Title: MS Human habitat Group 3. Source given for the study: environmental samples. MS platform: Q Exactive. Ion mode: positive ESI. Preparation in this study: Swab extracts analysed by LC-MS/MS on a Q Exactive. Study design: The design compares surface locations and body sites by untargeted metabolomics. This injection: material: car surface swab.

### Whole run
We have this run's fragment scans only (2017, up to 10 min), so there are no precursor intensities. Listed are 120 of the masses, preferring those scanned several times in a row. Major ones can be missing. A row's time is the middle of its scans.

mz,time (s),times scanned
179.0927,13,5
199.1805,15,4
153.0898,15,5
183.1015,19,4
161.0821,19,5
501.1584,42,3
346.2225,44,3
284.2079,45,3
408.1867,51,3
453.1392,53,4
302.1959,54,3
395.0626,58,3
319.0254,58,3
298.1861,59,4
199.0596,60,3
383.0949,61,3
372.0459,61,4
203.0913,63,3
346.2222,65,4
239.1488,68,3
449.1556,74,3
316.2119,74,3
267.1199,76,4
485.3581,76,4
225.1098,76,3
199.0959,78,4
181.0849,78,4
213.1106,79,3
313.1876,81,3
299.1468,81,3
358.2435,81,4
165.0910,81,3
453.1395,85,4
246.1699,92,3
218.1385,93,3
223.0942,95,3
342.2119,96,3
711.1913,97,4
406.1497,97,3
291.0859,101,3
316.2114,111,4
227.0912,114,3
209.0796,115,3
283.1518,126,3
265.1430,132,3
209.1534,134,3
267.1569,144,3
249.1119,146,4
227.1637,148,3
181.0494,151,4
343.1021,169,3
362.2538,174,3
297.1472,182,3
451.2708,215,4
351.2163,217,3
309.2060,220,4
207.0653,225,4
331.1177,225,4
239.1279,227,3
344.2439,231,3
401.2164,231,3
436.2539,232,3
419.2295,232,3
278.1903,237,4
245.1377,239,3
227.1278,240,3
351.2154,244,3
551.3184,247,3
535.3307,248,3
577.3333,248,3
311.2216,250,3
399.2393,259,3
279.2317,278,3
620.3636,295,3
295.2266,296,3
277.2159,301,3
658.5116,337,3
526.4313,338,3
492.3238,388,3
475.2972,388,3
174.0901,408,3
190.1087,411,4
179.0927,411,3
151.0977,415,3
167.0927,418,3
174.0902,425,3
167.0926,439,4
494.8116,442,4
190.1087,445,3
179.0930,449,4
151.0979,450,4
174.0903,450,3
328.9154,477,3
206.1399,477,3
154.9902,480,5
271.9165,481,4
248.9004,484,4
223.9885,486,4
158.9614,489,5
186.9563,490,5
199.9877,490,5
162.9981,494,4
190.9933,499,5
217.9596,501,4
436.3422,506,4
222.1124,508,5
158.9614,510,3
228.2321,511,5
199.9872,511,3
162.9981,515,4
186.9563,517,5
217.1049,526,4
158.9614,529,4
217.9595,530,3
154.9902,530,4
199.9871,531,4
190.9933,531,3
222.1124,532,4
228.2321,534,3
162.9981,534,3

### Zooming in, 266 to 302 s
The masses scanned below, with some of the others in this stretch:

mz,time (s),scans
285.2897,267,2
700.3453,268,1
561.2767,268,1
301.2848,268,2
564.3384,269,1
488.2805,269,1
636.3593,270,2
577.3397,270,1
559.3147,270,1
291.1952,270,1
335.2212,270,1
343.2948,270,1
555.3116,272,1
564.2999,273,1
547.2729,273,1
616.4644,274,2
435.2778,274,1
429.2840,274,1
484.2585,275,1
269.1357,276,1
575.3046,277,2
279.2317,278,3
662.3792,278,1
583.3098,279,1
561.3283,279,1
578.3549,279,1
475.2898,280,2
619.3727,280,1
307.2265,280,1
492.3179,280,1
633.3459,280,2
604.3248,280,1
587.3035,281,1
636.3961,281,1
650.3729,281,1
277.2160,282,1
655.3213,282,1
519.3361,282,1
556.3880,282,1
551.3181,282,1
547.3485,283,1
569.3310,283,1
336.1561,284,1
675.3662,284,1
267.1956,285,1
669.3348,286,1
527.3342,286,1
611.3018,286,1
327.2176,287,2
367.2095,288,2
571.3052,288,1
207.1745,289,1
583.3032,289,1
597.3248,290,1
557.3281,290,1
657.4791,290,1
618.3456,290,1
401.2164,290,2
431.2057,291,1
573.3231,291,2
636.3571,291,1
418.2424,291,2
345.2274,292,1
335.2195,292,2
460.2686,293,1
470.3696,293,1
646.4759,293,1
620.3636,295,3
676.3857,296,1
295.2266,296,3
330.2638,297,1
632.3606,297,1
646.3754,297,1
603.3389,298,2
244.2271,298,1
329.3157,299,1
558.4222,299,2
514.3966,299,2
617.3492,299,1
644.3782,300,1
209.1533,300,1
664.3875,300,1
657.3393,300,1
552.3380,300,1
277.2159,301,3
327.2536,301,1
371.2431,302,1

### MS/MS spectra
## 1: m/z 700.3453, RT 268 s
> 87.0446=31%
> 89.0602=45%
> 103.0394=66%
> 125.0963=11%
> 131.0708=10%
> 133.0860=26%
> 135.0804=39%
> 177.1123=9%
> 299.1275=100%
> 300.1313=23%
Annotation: By mass alone: 131.0708 C6H11O3+, 125.0963 C8H13O+, 103.0394 C4H7O3+, 89.0602 C4H9O2+, 87.0446 C4H7O2+. Commonly read as 89.0602 (polyethylene glycol unit), though other structures fit.

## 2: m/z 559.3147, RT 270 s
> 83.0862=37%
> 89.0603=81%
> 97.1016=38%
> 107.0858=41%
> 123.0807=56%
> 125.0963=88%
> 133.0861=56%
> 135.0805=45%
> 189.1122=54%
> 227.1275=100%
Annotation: By mass alone: 125.0963 C8H13O+, 123.0807 C8H11O+, 107.0858 C8H11+, 97.1016 C7H13+, 89.0603 C4H9O2+, 83.0862 C6H11+. Commonly read as 89.0603 (polyethylene glycol unit), though other structures fit.

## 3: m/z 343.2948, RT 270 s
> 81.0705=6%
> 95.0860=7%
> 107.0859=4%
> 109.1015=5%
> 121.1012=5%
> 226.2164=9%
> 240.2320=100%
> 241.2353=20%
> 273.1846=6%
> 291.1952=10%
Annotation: The ion is C19H39N2O3+. A better scan would help confirm this.
Peaks: m/z 81.0705 C6H9+; m/z 95.0860 C7H11+; m/z 107.0859 C8H11+; m/z 109.1015 C8H13+; m/z 121.1012 C9H13+; m/z 226.2164 C14H28NO+; m/z 240.2320 C15H30NO+

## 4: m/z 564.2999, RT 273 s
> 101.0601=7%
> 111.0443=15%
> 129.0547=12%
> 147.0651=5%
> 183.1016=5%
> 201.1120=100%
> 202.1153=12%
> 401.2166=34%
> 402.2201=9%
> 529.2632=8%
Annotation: By mass alone: 111.0443 C6H7O2+, 101.0601 C5H9O2+.

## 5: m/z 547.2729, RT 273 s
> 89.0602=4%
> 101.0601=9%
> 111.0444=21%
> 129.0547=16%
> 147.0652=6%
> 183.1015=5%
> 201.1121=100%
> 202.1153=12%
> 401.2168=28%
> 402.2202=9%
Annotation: Precursor loses C6H10O4 to 401.2168. By mass alone: 111.0444 C6H7O2+, 101.0601 C5H9O2+.

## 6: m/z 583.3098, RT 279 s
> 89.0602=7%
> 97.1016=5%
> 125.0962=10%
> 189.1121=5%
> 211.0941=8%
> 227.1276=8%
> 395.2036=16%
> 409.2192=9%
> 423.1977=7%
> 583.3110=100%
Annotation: Ion formula probably C28H48NaO11+.
Peaks: m/z 89.0602 C4H9O2+; m/z 97.1016 C7H13+; m/z 125.0962 C8H13O+; m/z 189.1121 C9H17O4+; m/z 211.0941 C9H16NaO4+; m/z 227.1276 C12H19O4+; m/z 395.2036 C19H32NaO7+; m/z 409.2192 C20H34NaO7+; m/z 583.3110 C28H48NaO11+ (precursor)

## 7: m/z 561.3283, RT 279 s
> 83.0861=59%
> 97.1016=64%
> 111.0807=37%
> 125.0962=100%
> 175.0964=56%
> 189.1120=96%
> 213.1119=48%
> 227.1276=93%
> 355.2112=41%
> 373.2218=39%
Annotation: Ion formula probably C28H49O11+.
Peaks: m/z 83.0861 C6H11+; m/z 97.1016 C7H13+; m/z 111.0807 C7H11O+; m/z 125.0962 C8H13O+; m/z 175.0964 C8H15O4+; m/z 189.1120 C9H17O4+; m/z 213.1119 C11H17O4+; m/z 227.1276 C12H19O4+; m/z 355.2112 C19H31O6+; m/z 373.2218 C19H33O7+

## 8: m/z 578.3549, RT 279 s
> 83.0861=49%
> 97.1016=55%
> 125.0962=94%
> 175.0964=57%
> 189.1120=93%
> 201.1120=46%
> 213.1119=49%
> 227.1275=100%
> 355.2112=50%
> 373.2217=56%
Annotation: Ion formula probably C28H52NO11+.
Peaks: m/z 83.0861 C6H11+; m/z 97.1016 C7H13+; m/z 125.0962 C8H13O+; m/z 175.0964 C8H15O4+; m/z 189.1120 C9H17O4+; m/z 201.1120 C10H17O4+; m/z 213.1119 C11H17O4+; m/z 227.1275 C12H19O4+; m/z 355.2112 C19H31O6+; m/z 373.2217 C19H33O7+

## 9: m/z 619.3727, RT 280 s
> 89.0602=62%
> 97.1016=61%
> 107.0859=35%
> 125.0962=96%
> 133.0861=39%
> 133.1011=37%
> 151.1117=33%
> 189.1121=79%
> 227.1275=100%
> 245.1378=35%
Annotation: By mass alone: 107.0859 C8H11+, 97.1016 C7H13+, 89.0602 C4H9O2+. Commonly read as 89.0602 (polyethylene glycol unit), though other structures fit.

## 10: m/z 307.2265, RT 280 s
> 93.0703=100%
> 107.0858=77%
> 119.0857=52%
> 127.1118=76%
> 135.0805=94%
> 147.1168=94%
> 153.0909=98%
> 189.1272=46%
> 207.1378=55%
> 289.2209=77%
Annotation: C19H31O3+; most likely C19H30O3 as [M+H]+. No structure assigned.
Peaks: m/z 93.0703 C7H9+; m/z 107.0858 C8H11+; m/z 119.0857 C9H11+; m/z 127.1118 C8H15O+; m/z 147.1168 C11H15+; m/z 153.0909 C9H13O2+; m/z 189.1272 C13H17O+; m/z 207.1378 C13H19O2+

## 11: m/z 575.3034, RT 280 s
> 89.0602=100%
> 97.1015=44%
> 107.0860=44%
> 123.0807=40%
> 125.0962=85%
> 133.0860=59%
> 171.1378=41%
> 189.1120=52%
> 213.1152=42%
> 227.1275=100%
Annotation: Ion formula probably C28H47O12+.
Peaks: m/z 89.0602 C4H9O2+; m/z 97.1015 C7H13+; m/z 107.0860 C8H11+; m/z 123.0807 C8H11O+; m/z 125.0962 C8H13O+; m/z 171.1378 C10H19O2+; m/z 189.1120 C9H17O4+; m/z 227.1275 C12H19O4+

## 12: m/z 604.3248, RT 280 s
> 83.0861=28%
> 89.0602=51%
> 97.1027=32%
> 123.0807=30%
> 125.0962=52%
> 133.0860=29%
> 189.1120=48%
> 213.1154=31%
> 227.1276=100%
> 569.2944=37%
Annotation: By mass alone: 123.0807 C8H11O+, 89.0602 C4H9O2+, 83.0861 C6H11+. Commonly read as 89.0602 (polyethylene glycol unit), though other structures fit.

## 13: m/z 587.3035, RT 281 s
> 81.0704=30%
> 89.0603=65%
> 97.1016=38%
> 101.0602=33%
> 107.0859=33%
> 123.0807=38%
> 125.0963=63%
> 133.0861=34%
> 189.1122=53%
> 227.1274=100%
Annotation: Tentative formulas, best first: C29H47O12+ 0.12; C27H48NaO12+ 0.09. By mass alone: 125.0963 C8H13O+, 123.0807 C8H11O+, 107.0859 C8H11+, 101.0602 C5H9O2+, 97.1016 C7H13+, 89.0603 C4H9O2+, 81.0704 C6H9+. Commonly read as 89.0603 (polyethylene glycol unit), though other structures fit.

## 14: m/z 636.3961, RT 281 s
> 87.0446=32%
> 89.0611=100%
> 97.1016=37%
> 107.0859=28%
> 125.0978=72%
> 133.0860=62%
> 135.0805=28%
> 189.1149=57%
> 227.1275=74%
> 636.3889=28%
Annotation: Ion formula probably C31H58NO12+. A better scan would help confirm this.
Peaks: m/z 87.0446 C4H7O2+; m/z 97.1016 C7H13+; m/z 107.0859 C8H11+; m/z 189.1149 C12H15NO+•; m/z 227.1275 C12H19O4+

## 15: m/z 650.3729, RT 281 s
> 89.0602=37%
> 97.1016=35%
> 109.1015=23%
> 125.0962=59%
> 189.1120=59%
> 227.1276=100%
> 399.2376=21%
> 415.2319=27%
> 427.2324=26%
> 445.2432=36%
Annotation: Ion formula probably C31H56NO13+.
Peaks: m/z 89.0602 C4H9O2+; m/z 97.1016 C7H13+; m/z 109.1015 C8H13+; m/z 125.0962 C8H13O+; m/z 189.1120 C9H17O4+; m/z 227.1276 C12H19O4+; m/z 399.2376 C21H35O7+; m/z 415.2319 C21H35O8+; m/z 427.2324 C22H35O8+; m/z 445.2432 C22H37O9+

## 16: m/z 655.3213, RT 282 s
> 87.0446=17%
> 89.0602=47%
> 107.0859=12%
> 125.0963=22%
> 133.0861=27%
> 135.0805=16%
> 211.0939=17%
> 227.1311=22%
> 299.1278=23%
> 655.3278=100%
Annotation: By mass alone: 125.0963 C8H13O+, 107.0859 C8H11+, 89.0602 C4H9O2+, 87.0446 C4H7O2+. Commonly read as 89.0602 (polyethylene glycol unit), though other structures fit.

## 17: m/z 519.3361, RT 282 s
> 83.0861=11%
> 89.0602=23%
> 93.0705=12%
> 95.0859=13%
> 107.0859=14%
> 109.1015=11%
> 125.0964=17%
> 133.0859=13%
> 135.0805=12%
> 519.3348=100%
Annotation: By mass alone: 125.0964 C8H13O+, 109.1015 C8H13+, 107.0859 C8H11+, 95.0859 C7H11+, 93.0705 C7H9+, 89.0602 C4H9O2+, 83.0861 C6H11+. Commonly read as 89.0602 (polyethylene glycol unit), though other structures fit.

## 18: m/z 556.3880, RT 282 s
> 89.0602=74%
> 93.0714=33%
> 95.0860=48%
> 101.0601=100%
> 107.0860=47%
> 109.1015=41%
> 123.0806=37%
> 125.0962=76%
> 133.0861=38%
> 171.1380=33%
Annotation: By mass alone: 123.0806 C8H11O+, 109.1015 C8H13+, 107.0860 C8H11+, 101.0601 C5H9O2+, 95.0860 C7H11+, 89.0602 C4H9O2+. Commonly read as 89.0602 (polyethylene glycol unit), though other structures fit.

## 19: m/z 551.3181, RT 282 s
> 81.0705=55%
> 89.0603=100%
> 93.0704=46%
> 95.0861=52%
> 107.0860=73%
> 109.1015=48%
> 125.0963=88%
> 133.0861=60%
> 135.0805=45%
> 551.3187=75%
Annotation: Tentative formulas, best first: C25H47N2O11+ 0.24. By mass alone: 125.0963 C8H13O+, 109.1015 C8H13+, 107.0860 C8H11+, 95.0861 C7H11+, 93.0704 C7H9+, 89.0603 C4H9O2+, 81.0705 C6H9+. Commonly read as 89.0603 (polyethylene glycol unit), though other structures fit.

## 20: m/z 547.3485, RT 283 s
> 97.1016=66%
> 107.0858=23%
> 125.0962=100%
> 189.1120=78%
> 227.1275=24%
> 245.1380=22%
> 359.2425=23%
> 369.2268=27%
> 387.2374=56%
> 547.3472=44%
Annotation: C28H51O10+; most likely C28H50O10 as [M+H]+. No structure assigned.
Peaks: m/z 97.1016 C7H13+; m/z 107.0858 C8H11+; m/z 125.0962 C8H13O+; m/z 189.1120 C9H17O4+; m/z 227.1275 C12H19O4+; m/z 245.1380 C12H21O5+; m/z 359.2425 C19H35O6+; m/z 369.2268 C20H33O6+; m/z 387.2374 C20H35O7+; m/z 547.3472 C28H51O10+ (precursor)

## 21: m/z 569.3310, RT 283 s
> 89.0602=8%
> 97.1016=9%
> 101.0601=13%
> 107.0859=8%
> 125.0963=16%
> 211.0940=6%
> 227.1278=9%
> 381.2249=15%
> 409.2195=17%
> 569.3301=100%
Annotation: Elutes with scan 20, and together they fit one molecule, C28H50O10, as [M+H]+ there and [M+Na]+ here. So this ion is probably C28H50NaO10+.
Peaks: m/z 89.0602 C4H9O2+; m/z 97.1016 C7H13+; m/z 101.0601 C5H9O2+; m/z 107.0859 C8H11+; m/z 125.0963 C8H13O+; m/z 211.0940 C9H16NaO4+; m/z 227.1278 C12H19O4+; m/z 381.2249 C19H34NaO6+; m/z 409.2195 C20H34NaO7+; m/z 569.3301 C28H50NaO10+ (precursor)

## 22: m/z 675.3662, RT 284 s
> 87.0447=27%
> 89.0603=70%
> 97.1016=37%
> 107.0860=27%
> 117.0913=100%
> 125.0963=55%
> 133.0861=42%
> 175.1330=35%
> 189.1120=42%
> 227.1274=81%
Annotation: By mass alone: 125.0963 C8H13O+, 117.0913 C6H13O2+, 107.0860 C8H11+, 97.1016 C7H13+, 89.0603 C4H9O2+, 87.0447 C4H7O2+. Commonly read as 89.0603 (polyethylene glycol unit), though other structures fit.

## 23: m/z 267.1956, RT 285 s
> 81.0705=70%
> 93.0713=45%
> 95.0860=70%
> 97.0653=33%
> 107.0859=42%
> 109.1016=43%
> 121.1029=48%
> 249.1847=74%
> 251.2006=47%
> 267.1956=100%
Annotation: The ion is C16H27O3+.
Peaks: m/z 81.0705 C6H9+; m/z 95.0860 C7H11+; m/z 97.0653 C6H9O+; m/z 107.0859 C8H11+; m/z 109.1016 C8H13+; m/z 249.1847 C16H25O2+ (H2O lost); m/z 267.1956 C16H27O3+ (precursor)

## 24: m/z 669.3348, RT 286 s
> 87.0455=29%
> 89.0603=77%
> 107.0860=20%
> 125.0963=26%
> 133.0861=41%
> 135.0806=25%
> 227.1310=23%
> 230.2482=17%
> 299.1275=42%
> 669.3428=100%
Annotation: By mass alone: 125.0963 C8H13O+, 107.0860 C8H11+, 89.0603 C4H9O2+. Commonly read as 89.0603 (polyethylene glycol unit), though other structures fit.

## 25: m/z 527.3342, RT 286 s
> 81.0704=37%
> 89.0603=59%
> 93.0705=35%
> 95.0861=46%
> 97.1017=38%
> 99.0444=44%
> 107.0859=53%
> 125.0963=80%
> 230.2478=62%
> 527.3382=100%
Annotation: C30H48NaO6+; most likely C30H48O6 as [M+Na]+. No structure assigned.
Peaks: m/z 81.0704 C6H9+; m/z 93.0705 C7H9+; m/z 95.0861 C7H11+; m/z 97.1017 C7H13+; m/z 99.0444 C5H7O2+; m/z 107.0859 C8H11+; m/z 125.0963 C8H13O+; m/z 527.3382 C30H48NaO6+ (precursor)

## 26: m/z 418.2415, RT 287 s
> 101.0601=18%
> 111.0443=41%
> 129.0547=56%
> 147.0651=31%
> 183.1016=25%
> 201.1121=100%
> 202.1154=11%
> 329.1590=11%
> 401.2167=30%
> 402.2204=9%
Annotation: Ion formula probably C20H36NO8+. This ion alone may not settle the call.
Peaks: m/z 101.0601 C5H9O2+; m/z 111.0443 C6H7O2+; m/z 129.0547 C6H9O3+; m/z 147.0651 C6H11O4+; m/z 183.1016 C10H15O3+; m/z 201.1121 C10H17O4+; m/z 329.1590 C16H25O7+ (C4H11NO lost); m/z 401.2167 C20H33O8+ (NH3 lost)

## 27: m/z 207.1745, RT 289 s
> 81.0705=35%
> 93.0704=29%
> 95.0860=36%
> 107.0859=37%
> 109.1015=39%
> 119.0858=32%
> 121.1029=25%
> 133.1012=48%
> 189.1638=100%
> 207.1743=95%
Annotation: The ion is C14H23O+.
Peaks: m/z 81.0705 C6H9+; m/z 93.0704 C7H9+; m/z 95.0860 C7H11+; m/z 107.0859 C8H11+; m/z 109.1015 C8H13+ (C6H10O lost); m/z 119.0858 C9H11+ (C5H12O lost); m/z 189.1638 C14H21+ (H2O lost); m/z 207.1743 C14H23O+ (precursor)

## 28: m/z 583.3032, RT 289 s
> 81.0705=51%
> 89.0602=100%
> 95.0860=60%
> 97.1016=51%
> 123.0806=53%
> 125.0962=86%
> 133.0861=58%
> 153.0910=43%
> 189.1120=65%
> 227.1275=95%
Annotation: By mass alone: 123.0806 C8H11O+, 97.1016 C7H13+, 95.0860 C7H11+, 89.0602 C4H9O2+, 81.0705 C6H9+. Commonly read as 89.0602 (polyethylene glycol unit), though other structures fit.

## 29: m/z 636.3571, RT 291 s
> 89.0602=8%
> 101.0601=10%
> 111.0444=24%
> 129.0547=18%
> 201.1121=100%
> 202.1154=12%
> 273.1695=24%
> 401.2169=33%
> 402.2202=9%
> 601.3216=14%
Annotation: C30H54NO13+; most likely C30H50O13 as [M+NH4]+. No structure assigned.
Peaks: m/z 89.0602 C4H9O2+; m/z 101.0601 C5H9O2+; m/z 111.0444 C6H7O2+; m/z 129.0547 C6H9O3+; m/z 201.1121 C10H17O4+; m/z 273.1695 C14H25O5+; m/z 401.2169 C20H33O8+; m/z 601.3216 C30H49O12+ (H2O + NH3 lost)

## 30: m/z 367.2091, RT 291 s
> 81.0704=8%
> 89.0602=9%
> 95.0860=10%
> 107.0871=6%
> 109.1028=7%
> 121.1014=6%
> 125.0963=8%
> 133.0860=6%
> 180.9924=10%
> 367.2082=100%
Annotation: C18H32NaO6+; most likely C18H32O6 as [M+Na]+. No structure assigned. This ion alone may not settle the call.
Peaks: m/z 81.0704 C6H9+; m/z 89.0602 C4H9O2+; m/z 95.0860 C7H11+; m/z 121.1014 C9H13+; m/z 125.0963 C8H13O+; m/z 367.2082 C18H32NaO6+ (precursor)

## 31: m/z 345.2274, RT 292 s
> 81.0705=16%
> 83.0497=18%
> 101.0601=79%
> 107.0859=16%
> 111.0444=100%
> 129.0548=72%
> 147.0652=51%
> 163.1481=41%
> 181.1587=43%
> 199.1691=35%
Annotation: Comes out with scan 30, and together they fit one molecule, C18H32O6, as [M+Na]+ there and [M+H]+ here. That would make the ion C18H33O6+.
Peaks: m/z 81.0705 C6H9+; m/z 83.0497 C5H7O+; m/z 101.0601 C5H9O2+; m/z 107.0859 C8H11+; m/z 111.0444 C6H7O2+; m/z 129.0548 C6H9O3+; m/z 147.0652 C6H11O4+; m/z 163.1481 C12H19+; m/z 181.1587 C12H21O+; m/z 199.1691 C12H23O2+
Structure candidates for C18H32O6 [M+H]+, most likely first: O=C(O)CCCCCCCCCCCOC(=O)CCCCC(=O)O (in silico), p=12%; something else, p=88%

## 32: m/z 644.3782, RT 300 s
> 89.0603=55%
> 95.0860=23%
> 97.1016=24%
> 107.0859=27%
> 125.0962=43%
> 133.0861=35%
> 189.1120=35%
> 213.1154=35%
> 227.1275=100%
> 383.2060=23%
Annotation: Tentative formulas, best first: C36H54NO9+ 0.31. By mass alone: 107.0859 C8H11+, 97.1016 C7H13+, 95.0860 C7H11+, 89.0603 C4H9O2+. Commonly read as 89.0603 (polyethylene glycol unit), though other structures fit.

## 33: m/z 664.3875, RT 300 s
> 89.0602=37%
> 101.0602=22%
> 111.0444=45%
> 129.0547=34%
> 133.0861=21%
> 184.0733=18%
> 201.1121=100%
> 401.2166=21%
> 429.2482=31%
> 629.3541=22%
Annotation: Tentative formulas, best first: C32H58NO13+ 0.14. Precursor loses H2O + NH3 to 629.3541. By mass alone: 111.0444 C6H7O2+, 101.0602 C5H9O2+, 89.0602 C4H9O2+. Commonly read as 89.0602 (polyethylene glycol unit), though other structures fit.

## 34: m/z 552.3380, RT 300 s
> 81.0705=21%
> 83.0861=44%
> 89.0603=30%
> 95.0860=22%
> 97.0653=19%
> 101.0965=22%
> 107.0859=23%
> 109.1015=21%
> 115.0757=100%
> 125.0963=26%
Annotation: Tentative formulas, best first: C26H50NO11+ 0.83. Top candidate: [M+NH4]+ of C26H46O11. If C26H50NO11+: fragment formulas: 125.0963 C8H13O+, 115.0757 C6H11O2+, 109.1015 C8H13+, 107.0859 C8H11+, 101.0965 C6H13O+, 97.0653 C6H9O+, 95.0860 C7H11+, 89.0603 C4H9O2+, 83.0861 C6H11+, 81.0705 C6H9+.

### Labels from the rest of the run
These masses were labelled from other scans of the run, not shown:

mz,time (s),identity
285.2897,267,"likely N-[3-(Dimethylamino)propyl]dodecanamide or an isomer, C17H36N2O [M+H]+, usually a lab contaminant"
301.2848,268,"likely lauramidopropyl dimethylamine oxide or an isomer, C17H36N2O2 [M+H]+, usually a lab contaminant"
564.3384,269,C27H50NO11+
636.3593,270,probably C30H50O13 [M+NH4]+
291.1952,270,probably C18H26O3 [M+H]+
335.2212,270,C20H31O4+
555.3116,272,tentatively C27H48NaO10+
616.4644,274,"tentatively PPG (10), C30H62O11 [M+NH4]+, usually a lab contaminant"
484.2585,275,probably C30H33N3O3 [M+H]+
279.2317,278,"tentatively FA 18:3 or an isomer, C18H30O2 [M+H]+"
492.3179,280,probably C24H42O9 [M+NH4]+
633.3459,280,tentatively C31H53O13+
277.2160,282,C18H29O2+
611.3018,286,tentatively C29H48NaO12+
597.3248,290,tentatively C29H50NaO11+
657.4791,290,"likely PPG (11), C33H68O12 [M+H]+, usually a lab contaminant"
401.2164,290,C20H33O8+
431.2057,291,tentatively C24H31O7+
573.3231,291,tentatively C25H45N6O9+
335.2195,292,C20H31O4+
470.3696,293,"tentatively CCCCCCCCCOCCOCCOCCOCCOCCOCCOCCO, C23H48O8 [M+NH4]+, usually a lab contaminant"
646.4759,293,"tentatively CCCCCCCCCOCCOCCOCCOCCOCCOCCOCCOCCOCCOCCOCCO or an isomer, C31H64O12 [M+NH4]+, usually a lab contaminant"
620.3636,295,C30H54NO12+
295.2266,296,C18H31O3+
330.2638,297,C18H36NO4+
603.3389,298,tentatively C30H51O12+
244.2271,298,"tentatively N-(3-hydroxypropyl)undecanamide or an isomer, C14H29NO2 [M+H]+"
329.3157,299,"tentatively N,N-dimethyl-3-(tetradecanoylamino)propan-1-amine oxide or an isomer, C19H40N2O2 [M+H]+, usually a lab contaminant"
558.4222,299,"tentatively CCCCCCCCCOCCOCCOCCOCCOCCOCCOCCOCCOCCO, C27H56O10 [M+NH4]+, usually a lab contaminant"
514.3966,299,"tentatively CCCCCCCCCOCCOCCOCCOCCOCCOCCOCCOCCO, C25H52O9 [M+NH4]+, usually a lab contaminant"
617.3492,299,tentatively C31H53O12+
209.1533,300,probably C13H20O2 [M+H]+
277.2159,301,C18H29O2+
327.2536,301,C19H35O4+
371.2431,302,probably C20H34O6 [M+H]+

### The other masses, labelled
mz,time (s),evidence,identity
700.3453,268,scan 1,unassigned
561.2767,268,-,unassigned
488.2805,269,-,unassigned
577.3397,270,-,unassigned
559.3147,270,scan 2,unassigned
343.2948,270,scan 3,probably C19H39N2O3+
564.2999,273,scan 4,unassigned
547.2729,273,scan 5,unassigned
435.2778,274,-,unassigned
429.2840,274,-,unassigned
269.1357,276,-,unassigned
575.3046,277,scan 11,tentatively C28H47O12+
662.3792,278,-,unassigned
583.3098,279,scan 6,tentatively C28H48NaO11+
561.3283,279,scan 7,tentatively C28H49O11+
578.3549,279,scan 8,tentatively C28H52NO11+
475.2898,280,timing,probably [M+H]+ of the molecule that gives 492.3179 (C24H42O9)
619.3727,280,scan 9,unassigned
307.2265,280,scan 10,probably C19H30O3 [M+H]+
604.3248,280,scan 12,unassigned
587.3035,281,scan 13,unassigned
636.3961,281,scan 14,tentatively C31H58NO12+
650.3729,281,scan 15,tentatively C31H56NO13+
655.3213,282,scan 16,unassigned
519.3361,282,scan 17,unassigned
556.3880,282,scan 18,unassigned
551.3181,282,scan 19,unassigned
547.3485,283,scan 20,probably C28H50O10 [M+H]+
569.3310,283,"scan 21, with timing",probably [M+Na]+ of the molecule that gives 547.3485 (C28H50O10)
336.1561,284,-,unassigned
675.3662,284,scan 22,unassigned
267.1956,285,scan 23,C16H27O3+
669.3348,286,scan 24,unassigned
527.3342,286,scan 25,probably C30H48O6 [M+Na]+
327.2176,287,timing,probably [M+H-H2O]+ of the molecule that gives 345.2274 (C18H32O6)
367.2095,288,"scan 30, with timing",probably [M+Na]+ of the molecule that gives 345.2274 (C18H32O6)
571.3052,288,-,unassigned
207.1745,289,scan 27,C14H23O+
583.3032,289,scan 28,unassigned
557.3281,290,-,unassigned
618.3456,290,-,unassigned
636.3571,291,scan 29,probably C30H50O13 [M+NH4]+
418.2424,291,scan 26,tentatively C20H36NO8+
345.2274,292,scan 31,probably C18H32O6 [M+H]+
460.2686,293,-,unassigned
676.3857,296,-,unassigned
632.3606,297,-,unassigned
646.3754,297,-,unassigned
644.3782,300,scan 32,unassigned
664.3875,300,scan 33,unassigned
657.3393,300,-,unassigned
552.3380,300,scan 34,unassigned

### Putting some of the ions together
- At 280 s, 2 masses probably come from one molecule, C24H42O9: 492.3179 [M+NH4]+ and 475.2898 [M+H]+.
- At 283 s, 2 masses probably come from one molecule, C28H50O10: 547.3485 [M+H]+ and 569.3310 [M+Na]+.
- At 292 s, 3 masses probably come from one molecule, C18H32O6: 345.2274 [M+H]+, 367.2095 [M+Na]+ and 327.2176 [M+H-H2O]+.